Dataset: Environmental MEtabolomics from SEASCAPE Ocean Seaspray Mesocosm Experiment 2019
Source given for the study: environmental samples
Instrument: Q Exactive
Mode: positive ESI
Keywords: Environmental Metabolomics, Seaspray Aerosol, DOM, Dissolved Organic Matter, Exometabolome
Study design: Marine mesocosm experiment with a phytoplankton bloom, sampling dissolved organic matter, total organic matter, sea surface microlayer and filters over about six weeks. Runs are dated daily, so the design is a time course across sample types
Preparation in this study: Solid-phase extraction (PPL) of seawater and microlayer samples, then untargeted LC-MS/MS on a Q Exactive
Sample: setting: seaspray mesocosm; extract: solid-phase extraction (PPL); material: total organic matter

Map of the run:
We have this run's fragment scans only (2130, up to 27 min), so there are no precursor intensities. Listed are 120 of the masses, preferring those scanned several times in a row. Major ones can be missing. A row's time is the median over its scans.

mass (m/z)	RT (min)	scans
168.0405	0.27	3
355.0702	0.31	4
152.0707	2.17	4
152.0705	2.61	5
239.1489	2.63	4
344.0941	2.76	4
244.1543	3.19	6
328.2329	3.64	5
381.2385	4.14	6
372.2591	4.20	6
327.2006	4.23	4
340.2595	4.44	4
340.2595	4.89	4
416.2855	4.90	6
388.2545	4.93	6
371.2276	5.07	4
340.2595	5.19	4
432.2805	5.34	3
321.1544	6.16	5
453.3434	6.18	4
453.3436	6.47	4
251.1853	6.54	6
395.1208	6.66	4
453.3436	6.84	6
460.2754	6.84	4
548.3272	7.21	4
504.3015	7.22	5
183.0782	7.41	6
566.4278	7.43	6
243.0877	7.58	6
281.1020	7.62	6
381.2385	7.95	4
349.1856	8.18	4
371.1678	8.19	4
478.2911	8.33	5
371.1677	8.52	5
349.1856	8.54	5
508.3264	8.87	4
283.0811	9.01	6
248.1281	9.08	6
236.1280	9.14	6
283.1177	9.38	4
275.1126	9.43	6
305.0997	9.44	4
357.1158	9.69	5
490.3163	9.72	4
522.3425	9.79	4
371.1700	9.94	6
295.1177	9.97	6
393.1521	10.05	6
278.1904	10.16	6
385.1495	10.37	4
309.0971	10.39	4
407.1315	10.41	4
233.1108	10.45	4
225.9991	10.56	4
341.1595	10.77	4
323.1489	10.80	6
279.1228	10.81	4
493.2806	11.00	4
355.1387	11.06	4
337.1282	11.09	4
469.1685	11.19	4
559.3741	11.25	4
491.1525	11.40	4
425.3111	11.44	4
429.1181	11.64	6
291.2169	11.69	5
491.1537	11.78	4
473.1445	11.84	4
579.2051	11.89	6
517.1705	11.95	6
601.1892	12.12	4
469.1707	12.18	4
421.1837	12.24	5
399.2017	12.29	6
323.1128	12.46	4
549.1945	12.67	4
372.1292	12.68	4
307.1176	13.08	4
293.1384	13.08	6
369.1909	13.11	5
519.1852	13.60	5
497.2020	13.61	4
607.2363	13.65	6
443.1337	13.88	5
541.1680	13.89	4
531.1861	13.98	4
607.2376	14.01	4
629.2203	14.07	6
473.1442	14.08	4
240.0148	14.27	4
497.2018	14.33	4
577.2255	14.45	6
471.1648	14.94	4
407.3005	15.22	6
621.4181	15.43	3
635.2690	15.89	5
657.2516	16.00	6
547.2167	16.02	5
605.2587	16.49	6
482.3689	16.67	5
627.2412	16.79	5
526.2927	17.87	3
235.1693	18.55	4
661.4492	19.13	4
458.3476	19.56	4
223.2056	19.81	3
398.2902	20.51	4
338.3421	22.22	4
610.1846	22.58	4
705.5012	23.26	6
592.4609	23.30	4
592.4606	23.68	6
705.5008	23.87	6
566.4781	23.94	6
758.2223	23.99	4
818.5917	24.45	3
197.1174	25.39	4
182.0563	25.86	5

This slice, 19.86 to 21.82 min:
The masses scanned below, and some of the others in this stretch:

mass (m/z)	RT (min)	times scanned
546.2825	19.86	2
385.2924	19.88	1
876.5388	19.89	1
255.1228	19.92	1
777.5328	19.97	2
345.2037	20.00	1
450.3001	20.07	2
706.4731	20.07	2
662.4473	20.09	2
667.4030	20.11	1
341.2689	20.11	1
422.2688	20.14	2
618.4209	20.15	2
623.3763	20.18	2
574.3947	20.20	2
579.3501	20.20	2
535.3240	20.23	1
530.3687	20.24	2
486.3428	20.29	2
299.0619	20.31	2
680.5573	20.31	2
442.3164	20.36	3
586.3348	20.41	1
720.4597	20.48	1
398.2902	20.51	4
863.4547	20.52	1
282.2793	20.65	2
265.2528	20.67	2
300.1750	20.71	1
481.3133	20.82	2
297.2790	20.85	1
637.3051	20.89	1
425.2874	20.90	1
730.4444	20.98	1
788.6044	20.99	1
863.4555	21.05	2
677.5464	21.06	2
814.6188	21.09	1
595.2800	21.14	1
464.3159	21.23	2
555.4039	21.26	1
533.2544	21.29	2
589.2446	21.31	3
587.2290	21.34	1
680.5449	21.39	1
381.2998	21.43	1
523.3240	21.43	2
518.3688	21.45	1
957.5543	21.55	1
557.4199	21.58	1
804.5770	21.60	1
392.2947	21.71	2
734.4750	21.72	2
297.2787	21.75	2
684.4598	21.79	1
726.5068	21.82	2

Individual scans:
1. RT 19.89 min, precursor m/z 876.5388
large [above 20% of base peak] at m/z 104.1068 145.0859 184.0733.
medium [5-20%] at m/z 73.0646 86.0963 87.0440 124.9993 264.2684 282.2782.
Composition C48H79NO11P+; not identified further. Confidence 0.95.
Fragment ions:
- 73.0646 C4H9O+
- 86.0963 C5H12N+
- 87.0440 C4H7O2+
- 104.1068 C5H14NO+
- 124.9993 C2H6O4P+
- 145.0859 C7H13O3+
- 184.0733 C5H15NO4P+
- 264.2684 C18H34N+
- 282.2782 C18H36NO+
Candidates for C48H78NO11P [M+H]+, with the chance of each:
- CCC=CCC=CCC=CCC=CCC=CCCCC(=O)OC(COC(=O)CCCC=CCC1C(O)CC(=O)C1C=CC(O)CCCCC)COP(=O)([O-])OCC[N+](C)(C)C, p=4%
- CCC=CCC=CCC=CCC=CCC=CCCCC(=O)OCC(COP(=O)([O-])OCC[N+](C)(C)C)OC(=O)CCCC=CCC1C(O)CC(=O)C1C=CC(O)CCCCC, p=4%
- CCC=CCC(O)C=CC=CCC=CC=CC(O)C=CCCCC(=O)OCC(COP(=O)([O-])OCC[N+](C)(C)C)OC(=O)CCCCCCCCc1oc(CCC)c(C)c1C, p=3%
- other, p=89%

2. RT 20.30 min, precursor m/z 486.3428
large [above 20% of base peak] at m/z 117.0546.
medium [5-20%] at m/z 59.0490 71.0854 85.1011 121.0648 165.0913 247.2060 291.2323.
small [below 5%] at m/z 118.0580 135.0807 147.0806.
[M+NH4]+ of C26H44O7; a weak lead is CCCCCCCCCc1ccc(OCCOCCOCCOCCOCC(=O)OC)cc1 or something close to it. Confidence 0.52.
Fragment ions:
- 59.0490 C3H7O+
- 71.0854 C5H11+
- 85.1011 C6H13+
- 117.0546 C5H9O3+
- 121.0648 C8H9O+
- 135.0807 C9H11O+
- 147.0806 C10H11O+
- 165.0913 C10H13O2+
- 247.2060 C17H27O+
- 291.2323 C19H31O2+
Candidates for C26H44O7 [M+NH4]+, with the chance of each:
- CCCCCCCCCc1ccc(OCCOCCOCCOCCOCC(=O)OC)cc1, p=27%
- other, p=73%

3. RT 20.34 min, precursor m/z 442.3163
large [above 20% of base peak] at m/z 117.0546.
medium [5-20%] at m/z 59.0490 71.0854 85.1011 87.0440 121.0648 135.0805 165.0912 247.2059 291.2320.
[M+NH4]+ of C24H40O6; a weak lead is CCCCCCCCCc1ccc(OCCOCCOCCOCC(=O)OC)cc1 or something close to it. Confidence 0.52. Class: Phenol ethers.
Fragment ions:
- 59.0490 C3H7O+
- 71.0854 C5H11+
- 85.1011 C6H13+
- 87.0440 C4H7O2+
- 117.0546 C5H9O3+
- 121.0648 C8H9O+
- 135.0805 C9H11O+
- 165.0912 C10H13O2+
- 247.2059 C17H27O+
- 291.2320 C19H31O2+
Candidates for C24H40O6 [M+NH4]+, with the chance of each:
- CCCCCCCCCc1ccc(OCCOCCOCCOCC(=O)OC)cc1, p=43%
- CCCCCCC(C)(C)c1ccc(OCCOCCOCCOCC(=O)OC)cc1 (in silico), p=4%
- other, p=53%

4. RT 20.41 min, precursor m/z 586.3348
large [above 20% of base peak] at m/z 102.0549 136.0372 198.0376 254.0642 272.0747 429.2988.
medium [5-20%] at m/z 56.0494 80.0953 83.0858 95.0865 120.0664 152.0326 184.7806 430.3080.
Small ions: 102.0549 C4H8NO2+, 83.0858 C6H11+, 56.0494 C3H6N+.

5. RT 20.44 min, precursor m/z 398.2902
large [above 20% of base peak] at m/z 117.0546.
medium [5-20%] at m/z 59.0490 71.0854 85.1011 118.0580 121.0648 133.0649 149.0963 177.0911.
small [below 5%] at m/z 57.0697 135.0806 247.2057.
[M+NH4]+ of C22H36O5; a weak lead is methyl 2-[2-[2-(4-nonylphenoxy)ethoxy]ethoxy]acetate, CCCCCCCCCc1ccc(OCCOCCOCC(=O)OC)cc1 or something close to it. Confidence 0.50.
Fragment ions:
- 57.0697 C4H9+
- 59.0490 C3H7O+
- 71.0854 C5H11+
- 85.1011 C6H13+
- 117.0546 C5H9O3+
- 121.0648 C8H9O+
- 133.0649 C9H9O+
- 135.0806 C9H11O+
- 149.0963 C10H13O+
- 177.0911 C11H13O2+
- 247.2057 C17H27O+

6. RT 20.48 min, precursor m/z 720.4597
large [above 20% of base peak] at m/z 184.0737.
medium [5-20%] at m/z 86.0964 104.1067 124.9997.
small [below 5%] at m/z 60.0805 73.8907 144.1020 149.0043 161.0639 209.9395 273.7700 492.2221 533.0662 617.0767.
Level 3: PC 32:7 | C40H66NO8P | [M+H]+. Sum composition; the individual chains are not resolved.
Fragment ions:
- 60.0805 C3H10N+
- 86.0964 C5H12N+
- 104.1067 C5H14NO+
- 124.9997 C2H6O4P+
- 144.1020 C7H14NO2+
- 184.0737 C5H15NO4P+

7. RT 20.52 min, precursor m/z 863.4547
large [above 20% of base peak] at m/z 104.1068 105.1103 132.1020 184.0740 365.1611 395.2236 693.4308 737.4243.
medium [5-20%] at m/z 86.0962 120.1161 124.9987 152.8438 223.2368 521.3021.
Small ions: 132.1020 C6H14NO2+, 104.1068 C5H14NO+, 86.0962 C5H12N+. Commonly read as 104.1068 (choline), though other structures fit.

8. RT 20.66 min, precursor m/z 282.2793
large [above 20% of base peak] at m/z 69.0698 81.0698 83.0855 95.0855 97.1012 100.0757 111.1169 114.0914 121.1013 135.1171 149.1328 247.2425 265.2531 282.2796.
Tentatively the lipid FA 18:1 amide (C18H35NO, [M+H]+). Confidence 0.52.
Fragment ions:
- 69.0698 C5H9+
- 81.0698 C6H9+
- 83.0855 C6H11+
- 95.0855 C7H11+
- 97.1012 C7H13+
- 100.0757 C5H10NO+
- 111.1169 C8H15+
- 114.0914 C6H12NO+
- 121.1013 C9H13+
- 135.1171 C10H15+
- 149.1328 C11H17+
- 247.2425 C18H31+ (H2O + NH3 lost)
- 265.2531 C18H33O+ (NH3 lost)
- 282.2796 precursor

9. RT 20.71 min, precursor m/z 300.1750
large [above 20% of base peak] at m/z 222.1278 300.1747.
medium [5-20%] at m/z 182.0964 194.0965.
Ion C22H22N+, likely [M+H]+ of C22H21N; structure open. Confidence 0.86.
Fragment ions:
- 182.0964 C13H12N+
- 194.0965 C14H12N+
- 222.1278 C16H16N+ (C6H6 lost)
- 300.1747 precursor

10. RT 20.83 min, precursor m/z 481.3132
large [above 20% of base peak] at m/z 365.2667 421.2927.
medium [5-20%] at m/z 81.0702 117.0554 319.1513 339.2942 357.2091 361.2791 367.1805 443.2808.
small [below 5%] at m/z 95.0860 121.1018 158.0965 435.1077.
[M+Na]+ of C25H46O7; a weak lead is CCCCCCCCCCCCCCCC(CC(=O)OC(CO)COC(C)=O)OC(C)=O or something close to it. A better scan would help confirm this. Confidence 0.51.
Fragment ions:
- 81.0702 C6H9+
- 95.0860 C7H11+
- 117.0554 C5H9O3+
- 121.1018 C9H13+
- 365.2667 C20H38NaO4+
- 421.2927 C23H42NaO5+ (C2H4O2 lost)
Candidates for C25H46O7 [M+Na]+, with the chance of each:
- CCCCCCCCCCCCCCCC(CC(=O)OC(CO)COC(C)=O)OC(C)=O, p=15%
- other, p=85%

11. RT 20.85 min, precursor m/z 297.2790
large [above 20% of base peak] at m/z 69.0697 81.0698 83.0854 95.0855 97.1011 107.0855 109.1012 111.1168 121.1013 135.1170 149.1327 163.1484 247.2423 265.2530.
Composition C19H37O2+; not identified further. Confidence 1.00. Class: Fatty Acyls.
Fragment ions:
- 69.0697 C5H9+
- 81.0698 C6H9+
- 83.0854 C6H11+
- 95.0855 C7H11+
- 97.1011 C7H13+
- 107.0855 C8H11+
- 109.1012 C8H13+
- 111.1168 C8H15+
- 121.1013 C9H13+
- 135.1170 C10H15+
- 149.1327 C11H17+
- 163.1484 C12H19+
- 247.2423 C18H31+
- 265.2530 C18H33O+ (CH4O lost)

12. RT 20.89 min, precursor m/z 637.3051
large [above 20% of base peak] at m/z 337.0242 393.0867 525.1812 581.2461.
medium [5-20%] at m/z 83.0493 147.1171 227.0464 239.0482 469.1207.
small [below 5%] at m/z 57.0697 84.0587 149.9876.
Tentatively CC(C)(C)c1ccc(OP2(=O)OCC3(CO2)COP(=O)(Oc2ccc(C(C)(C)C)cc2C(C)(C)C)OC3)c(C(C)(C)C)c1 (C33H50O8P2, [M+H]+). Confidence 0.63.
Fragment ions:
- 57.0697 C4H9+
- 83.0493 C5H7O+
- 147.1171 C11H15+
- 227.0464 C10H12O4P+
- 337.0242 C11H15O8P2+
- 393.0867 C15H23O8P2+
- 525.1812 C25H35O8P2+
Candidates for C33H50O8P2 [M+H]+, with the chance of each:
- CC(C)(C)c1ccc(OP2(=O)OCC3(CO2)COP(=O)(Oc2ccc(C(C)(C)C)cc2C(C)(C)C)OC3)c(C(C)(C)C)c1, p=63%
- other, p=37%

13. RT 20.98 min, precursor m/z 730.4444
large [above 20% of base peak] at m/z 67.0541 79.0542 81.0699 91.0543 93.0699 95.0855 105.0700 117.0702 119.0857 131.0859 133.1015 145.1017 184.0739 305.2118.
The ion is best explained as C41H65NO8P+.
Fragment ions:
- 67.0541 C5H7+
- 79.0542 C6H7+
- 81.0699 C6H9+
- 91.0543 C7H7+
- 93.0699 C7H9+
- 95.0855 C7H11+
- 105.0700 C8H9+
- 117.0702 C9H9+
- 119.0857 C9H11+
- 131.0859 C10H11+
- 133.1015 C10H13+
- 145.1017 C11H13+
- 184.0739 C5H15NO4P+
- 305.2118 C19H29O3+

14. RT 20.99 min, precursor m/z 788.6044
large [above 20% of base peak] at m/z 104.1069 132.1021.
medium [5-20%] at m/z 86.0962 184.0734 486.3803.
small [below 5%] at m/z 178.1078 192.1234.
Small ions: 132.1021 C6H14NO2+, 104.1069 C5H14NO+, 86.0962 C5H12N+. Commonly read as 104.1069 (choline), though other structures fit.

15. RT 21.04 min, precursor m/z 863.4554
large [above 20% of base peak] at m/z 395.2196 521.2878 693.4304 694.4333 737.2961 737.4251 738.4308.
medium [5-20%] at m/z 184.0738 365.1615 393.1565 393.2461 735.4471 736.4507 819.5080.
Ion C47H68NaO13+, likely [M+Na]+ of C47H68O13; structure open. This ion alone may not settle the call. Confidence 0.89.
Fragment ions:
- 395.2196 C23H32NaO4+
- 735.4471 C44H63O9+
- 736.4507 C42H65NaO9+•
- 738.4308 C41H63NaO10+•

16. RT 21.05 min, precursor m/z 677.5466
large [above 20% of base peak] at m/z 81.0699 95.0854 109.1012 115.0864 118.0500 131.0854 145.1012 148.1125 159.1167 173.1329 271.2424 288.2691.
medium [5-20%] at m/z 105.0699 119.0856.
Small ions: 173.1329 C13H17+, 159.1167 C12H15+, 148.1125 C10H14N+, 145.1012 C11H13+, 131.0854 C10H11+, 119.0856 C9H11+, 118.0500 C4H8NO3+, 115.0864 C5H11N2O+, 109.1012 C8H13+, 105.0699 C8H9+, 95.0854 C7H11+, 81.0699 C6H9+. Formula candidates: C40H73N2O6+ 0.50.

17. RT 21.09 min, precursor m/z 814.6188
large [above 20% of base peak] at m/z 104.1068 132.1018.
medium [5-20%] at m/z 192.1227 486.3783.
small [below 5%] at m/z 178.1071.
Small ions: 132.1018 C6H14NO2+, 104.1068 C5H14NO+. Commonly read as 104.1068 (choline), though other structures fit.

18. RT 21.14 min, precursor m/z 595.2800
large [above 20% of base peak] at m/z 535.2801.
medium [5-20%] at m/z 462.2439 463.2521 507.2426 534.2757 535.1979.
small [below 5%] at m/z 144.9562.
Formula candidates: C36H39N2O6+ 0.35.

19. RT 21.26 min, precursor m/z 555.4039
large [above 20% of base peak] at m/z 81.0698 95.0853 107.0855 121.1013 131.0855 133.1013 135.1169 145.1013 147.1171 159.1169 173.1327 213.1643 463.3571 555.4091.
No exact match. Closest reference: Alisol F 24-acetate, CC(=O)OC(C1CC(C)C2=C3CC(O)C4C5(C)CCC(=O)C(C)(C)C5CCC4(C)C3(C)CC2O1)C(C)(C)O ([M+H-H2O]+ 513.3575), shifted by +42.0470 (+C3H6). Ion formula C35H55O5+. Treat the relationship as a lead only.
Fragment ions:
- 81.0698 C6H9+
- 95.0853 C7H11+
- 107.0855 C8H11+
- 121.1013 C9H13+
- 131.0855 C10H11+
- 133.1013 C10H13+
- 135.1169 C10H15+
- 145.1013 C11H13+
- 147.1171 C11H15+
- 159.1169 C12H15+
- 173.1327 C13H17+
- 213.1643 C16H21+
- 555.4091 precursor

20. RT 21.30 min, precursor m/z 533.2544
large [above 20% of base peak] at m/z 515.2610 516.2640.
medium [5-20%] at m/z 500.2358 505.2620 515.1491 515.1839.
Best ion formula, uncertain: C33H33N4O3+. A better scan would help confirm this. Some main peaks are unassigned, so the spectrum may be mixed.

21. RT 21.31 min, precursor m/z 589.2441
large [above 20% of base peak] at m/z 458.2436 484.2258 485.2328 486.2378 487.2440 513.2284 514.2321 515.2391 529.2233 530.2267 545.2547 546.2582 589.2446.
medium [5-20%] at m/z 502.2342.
Best ion formula, uncertain: C35H33N4O5+.

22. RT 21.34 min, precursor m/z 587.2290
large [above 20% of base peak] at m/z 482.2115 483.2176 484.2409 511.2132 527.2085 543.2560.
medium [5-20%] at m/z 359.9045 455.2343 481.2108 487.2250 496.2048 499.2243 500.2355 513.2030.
Best ion formula, uncertain: C35H31N4O5+. A better scan would help confirm this. Confidence 0.73.
Fragment ions:
- 482.2115 C34H28NO2+
- 511.2132 C33H27N4O2+ (C2H4O3 lost)
- 527.2085 C33H27N4O3+ (C2H4O2 lost)
Candidates for C35H30N4O5 [M+H]+, with the chance of each:
- C=CC1=C(C)c2cc3[nH]c(c(C=CC(=O)O)c3C)c3c4nc(cc5[nH]c(cc1n2)c(C)c5C=C)C(C)=C4C(=O)C3C(=O)OC, p=27%
- other, p=73%

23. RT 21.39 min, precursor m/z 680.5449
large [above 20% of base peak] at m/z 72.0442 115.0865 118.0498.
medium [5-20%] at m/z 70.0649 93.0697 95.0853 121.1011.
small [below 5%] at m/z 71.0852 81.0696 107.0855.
Small ions: 121.1011 C9H13+, 118.0498 C4H8NO3+, 115.0865 C5H11N2O+, 95.0853 C7H11+, 93.0697 C7H9+, 72.0442 C3H6NO+, 70.0649 C4H8N+.

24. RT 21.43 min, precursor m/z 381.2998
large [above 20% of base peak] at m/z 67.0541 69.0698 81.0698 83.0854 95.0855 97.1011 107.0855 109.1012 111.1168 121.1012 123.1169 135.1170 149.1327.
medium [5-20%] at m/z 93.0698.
Composition C23H41O4+; not identified further. Confidence 1.00.
Fragment ions:
- 67.0541 C5H7+
- 69.0698 C5H9+
- 81.0698 C6H9+
- 83.0854 C6H11+
- 93.0698 C7H9+
- 95.0855 C7H11+
- 97.1011 C7H13+
- 107.0855 C8H11+
- 109.1012 C8H13+
- 111.1168 C8H15+
- 121.1012 C9H13+
- 123.1169 C9H15+
- 135.1170 C10H15+
- 149.1327 C11H17+

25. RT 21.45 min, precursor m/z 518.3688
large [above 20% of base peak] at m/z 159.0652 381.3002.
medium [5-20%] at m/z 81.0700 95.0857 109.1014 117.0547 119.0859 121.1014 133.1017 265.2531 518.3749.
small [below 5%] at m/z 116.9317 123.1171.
Ion C27H52NO8+, likely [M+NH4]+ of C27H48O8; structure open. Confidence 0.98.
Fragment ions:
- 81.0700 C6H9+
- 95.0857 C7H11+
- 109.1014 C8H13+
- 117.0547 C5H9O3+
- 119.0859 C9H11+
- 121.1014 C9H13+
- 123.1171 C9H15+
- 133.1017 C10H13+
- 159.0652 C7H11O4+
- 265.2531 C18H33O+
- 381.3002 C23H41O4+
- 518.3749 precursor
Candidates for C27H48O8 [M+NH4]+, with the chance of each:
- 2,3-diacetyloxypropyl 12-acetyloxyoctadecanoate, CCCCCCC(CCCCCCCCCCC(=O)OCC(COC(C)=O)OC(C)=O)OC(C)=O, p=45%
- 1,3-diacetyloxypropan-2-yl 12-acetyloxyoctadecanoate, CCCCCCC(CCCCCCCCCCC(=O)OC(COC(C)=O)COC(C)=O)OC(C)=O, p=7%
- CCCCCCCC(CCCCCCCCCC(=O)OCC(COC(C)=O)OC(C)=O)OC(C)=O, p=6%
- 2,3-diacetyloxypropyl 9-acetyloxyoctadecanoate, CCCCCCCCCC(CCCCCCCC(=O)OCC(COC(C)=O)OC(C)=O)OC(C)=O, p=4%
- 1,3-diacetyloxypropan-2-yl 10-acetyloxyoctadecanoate, CCCCCCCCC(CCCCCCCCC(=O)OC(COC(C)=O)COC(C)=O)OC(C)=O, p=3%
- other, p=35%

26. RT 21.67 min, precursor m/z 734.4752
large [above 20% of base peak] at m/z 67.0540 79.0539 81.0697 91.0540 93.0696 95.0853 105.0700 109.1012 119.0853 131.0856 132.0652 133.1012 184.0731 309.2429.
Ion C41H69NO8P+, likely [M+H]+ of C41H68NO8P; structure open. Confidence 0.97.
Fragment ions:
- 67.0540 C5H7+
- 79.0539 C6H7+
- 81.0697 C6H9+
- 91.0540 C7H7+
- 93.0696 C7H9+
- 95.0853 C7H11+
- 105.0700 C8H9+
- 109.1012 C8H13+
- 119.0853 C9H11+
- 131.0856 C10H11+
- 132.0652 C5H10NO3+
- 133.1012 C10H13+
- 184.0731 C5H15NO4P+
- 309.2429 C19H33O3+

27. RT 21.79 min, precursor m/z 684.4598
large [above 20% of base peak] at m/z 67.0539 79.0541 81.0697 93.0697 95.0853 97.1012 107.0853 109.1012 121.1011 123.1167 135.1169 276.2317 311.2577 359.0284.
Tentatively the lipid PE 32:4 (C37H66NO8P, [M+H]+). Confidence 0.58.
Fragment ions:
- 67.0539 C5H7+
- 79.0541 C6H7+
- 81.0697 C6H9+
- 93.0697 C7H9+
- 95.0853 C7H11+
- 97.1012 C7H13+
- 107.0853 C8H11+
- 109.1012 C8H13+
- 121.1011 C9H13+
- 123.1167 C9H15+
- 135.1169 C10H15+
- 276.2317 C18H30NO+
- 311.2577 C19H35O3+

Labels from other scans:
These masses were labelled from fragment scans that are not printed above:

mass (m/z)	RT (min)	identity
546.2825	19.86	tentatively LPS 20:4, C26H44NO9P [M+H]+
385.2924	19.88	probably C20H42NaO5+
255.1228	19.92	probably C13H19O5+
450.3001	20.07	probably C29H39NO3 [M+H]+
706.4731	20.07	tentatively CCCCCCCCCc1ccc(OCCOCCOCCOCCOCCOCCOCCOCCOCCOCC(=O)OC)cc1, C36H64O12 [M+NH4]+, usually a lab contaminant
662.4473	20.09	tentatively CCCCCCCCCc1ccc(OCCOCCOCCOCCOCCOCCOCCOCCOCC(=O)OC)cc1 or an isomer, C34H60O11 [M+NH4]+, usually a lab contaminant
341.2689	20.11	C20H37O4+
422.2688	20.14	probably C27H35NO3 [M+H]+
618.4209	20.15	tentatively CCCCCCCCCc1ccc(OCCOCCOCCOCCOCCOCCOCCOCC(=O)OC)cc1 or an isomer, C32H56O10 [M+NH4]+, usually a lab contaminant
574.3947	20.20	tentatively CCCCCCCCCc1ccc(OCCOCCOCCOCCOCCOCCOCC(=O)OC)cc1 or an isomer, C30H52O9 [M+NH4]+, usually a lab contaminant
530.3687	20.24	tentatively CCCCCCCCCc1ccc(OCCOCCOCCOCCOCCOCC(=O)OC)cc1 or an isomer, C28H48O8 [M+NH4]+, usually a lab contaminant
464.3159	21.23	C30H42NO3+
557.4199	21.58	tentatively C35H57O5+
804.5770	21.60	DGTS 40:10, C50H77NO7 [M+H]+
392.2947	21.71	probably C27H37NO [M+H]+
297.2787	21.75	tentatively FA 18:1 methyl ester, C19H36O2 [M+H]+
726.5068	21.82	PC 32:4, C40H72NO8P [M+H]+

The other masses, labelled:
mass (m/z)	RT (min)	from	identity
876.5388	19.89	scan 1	C48H79NO11P+
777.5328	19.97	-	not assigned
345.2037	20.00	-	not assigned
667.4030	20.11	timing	probably [M+Na]+ of the molecule that gives 662.4473 (C34H60O11), usually a lab contaminant
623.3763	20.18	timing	probably [M+Na]+ of the molecule that gives 618.4209 (C32H56O10), usually a lab contaminant
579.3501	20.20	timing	probably [M+Na]+ of the molecule that gives 574.3947 (C30H52O9), usually a lab contaminant
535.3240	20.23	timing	probably [M+Na]+ of the molecule that gives 530.3687 (tentatively CCCCCCCCCc1ccc(OCCOCCOCCOCCOCCOCC(=O)OC)cc1 or an isomer), usually a lab contaminant
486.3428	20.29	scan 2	tentatively CCCCCCCCCc1ccc(OCCOCCOCCOCCOCC(=O)OC)cc1 or an isomer, C26H44O7 [M+NH4]+, usually a lab contaminant
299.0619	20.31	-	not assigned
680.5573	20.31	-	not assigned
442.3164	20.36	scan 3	tentatively CCCCCCCCCc1ccc(OCCOCCOCCOCC(=O)OC)cc1 or an isomer, C24H40O6 [M+NH4]+, usually a lab contaminant
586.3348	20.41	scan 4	not assigned
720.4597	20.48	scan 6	PC 32:7, C40H66NO8P [M+H]+
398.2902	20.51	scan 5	tentatively methyl 2-[2-[2-(4-nonylphenoxy)ethoxy]ethoxy]acetate or an isomer, C22H36O5 [M+NH4]+, usually a lab contaminant
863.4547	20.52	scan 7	not assigned
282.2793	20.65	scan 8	tentatively FA 18:1 amide, C18H35NO [M+H]+, usually a lab contaminant
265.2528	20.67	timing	probably [M+H-NH3]+ of the molecule that gives 282.2793 (tentatively FA 18:1 amide), usually a lab contaminant
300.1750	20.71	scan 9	probably C22H21N [M+H]+
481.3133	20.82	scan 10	tentatively CCCCCCCCCCCCCCCC(CC(=O)OC(CO)COC(C)=O)OC(C)=O or an isomer, C25H46O7 [M+Na]+
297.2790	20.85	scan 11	C19H37O2+
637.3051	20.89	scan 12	tentatively CC(C)(C)c1ccc(OP2(=O)OCC3(CO2)COP(=O)(Oc2ccc(C(C)(C)C)cc2C(C)(C)C)OC3)c(C(C)(C)C)c1, C33H50O8P2 [M+H]+, usually a lab contaminant
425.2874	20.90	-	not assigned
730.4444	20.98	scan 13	C41H65NO8P+
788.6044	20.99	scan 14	not assigned
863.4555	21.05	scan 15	probably C47H68O13 [M+Na]+
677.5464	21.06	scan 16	not assigned
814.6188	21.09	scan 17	not assigned
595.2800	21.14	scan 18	not assigned
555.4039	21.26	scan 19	C35H55O5+
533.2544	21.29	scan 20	tentatively C33H33N4O3+ (the spectrum may be mixed)
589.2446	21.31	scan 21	tentatively C35H33N4O5+
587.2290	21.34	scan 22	tentatively C35H31N4O5+
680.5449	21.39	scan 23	not assigned
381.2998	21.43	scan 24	C23H41O4+
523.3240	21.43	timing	probably [M+Na]+ of the molecule that gives 518.3688 (C27H48O8)
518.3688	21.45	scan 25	probably C27H48O8 [M+NH4]+
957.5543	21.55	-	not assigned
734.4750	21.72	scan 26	probably C41H68NO8P [M+H]+
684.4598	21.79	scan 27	tentatively PE 32:4, C37H66NO8P [M+H]+

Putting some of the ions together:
- At 20.09 min, 2 masses probably come from one molecule, tentatively CCCCCCCCCc1ccc(OCCOCCOCCOCCOCCOCCOCCOCCOCC(=O)OC)cc1 or an isomer (C34H60O11), usually a lab contaminant: 662.4473 [M+NH4]+ and 667.4030 [M+Na]+.
- At 20.15 min, 2 masses probably come from one molecule, tentatively CCCCCCCCCc1ccc(OCCOCCOCCOCCOCCOCCOCCOCC(=O)OC)cc1 or an isomer (C32H56O10), usually a lab contaminant: 618.4209 [M+NH4]+ and 623.3763 [M+Na]+.
- At 20.20 min, 2 masses probably come from one molecule, tentatively CCCCCCCCCc1ccc(OCCOCCOCCOCCOCCOCCOCC(=O)OC)cc1 or an isomer (C30H52O9), usually a lab contaminant: 574.3947 [M+NH4]+ and 579.3501 [M+Na]+.
- At 20.24 min, 2 masses probably come from one molecule, tentatively CCCCCCCCCc1ccc(OCCOCCOCCOCCOCCOCC(=O)OC)cc1 or an isomer (C28H48O8), usually a lab contaminant: 530.3687 [M+NH4]+ and 535.3240 [M+Na]+.
- At 20.65 min, 2 masses probably come from one molecule, tentatively FA 18:1 amide (C18H35NO), usually a lab contaminant: 282.2793 [M+H]+ and 265.2528 [M+H-NH3]+.
- At 21.45 min, 2 masses probably come from one molecule, C27H48O8: 518.3688 [M+NH4]+ and 523.3240 [M+Na]+.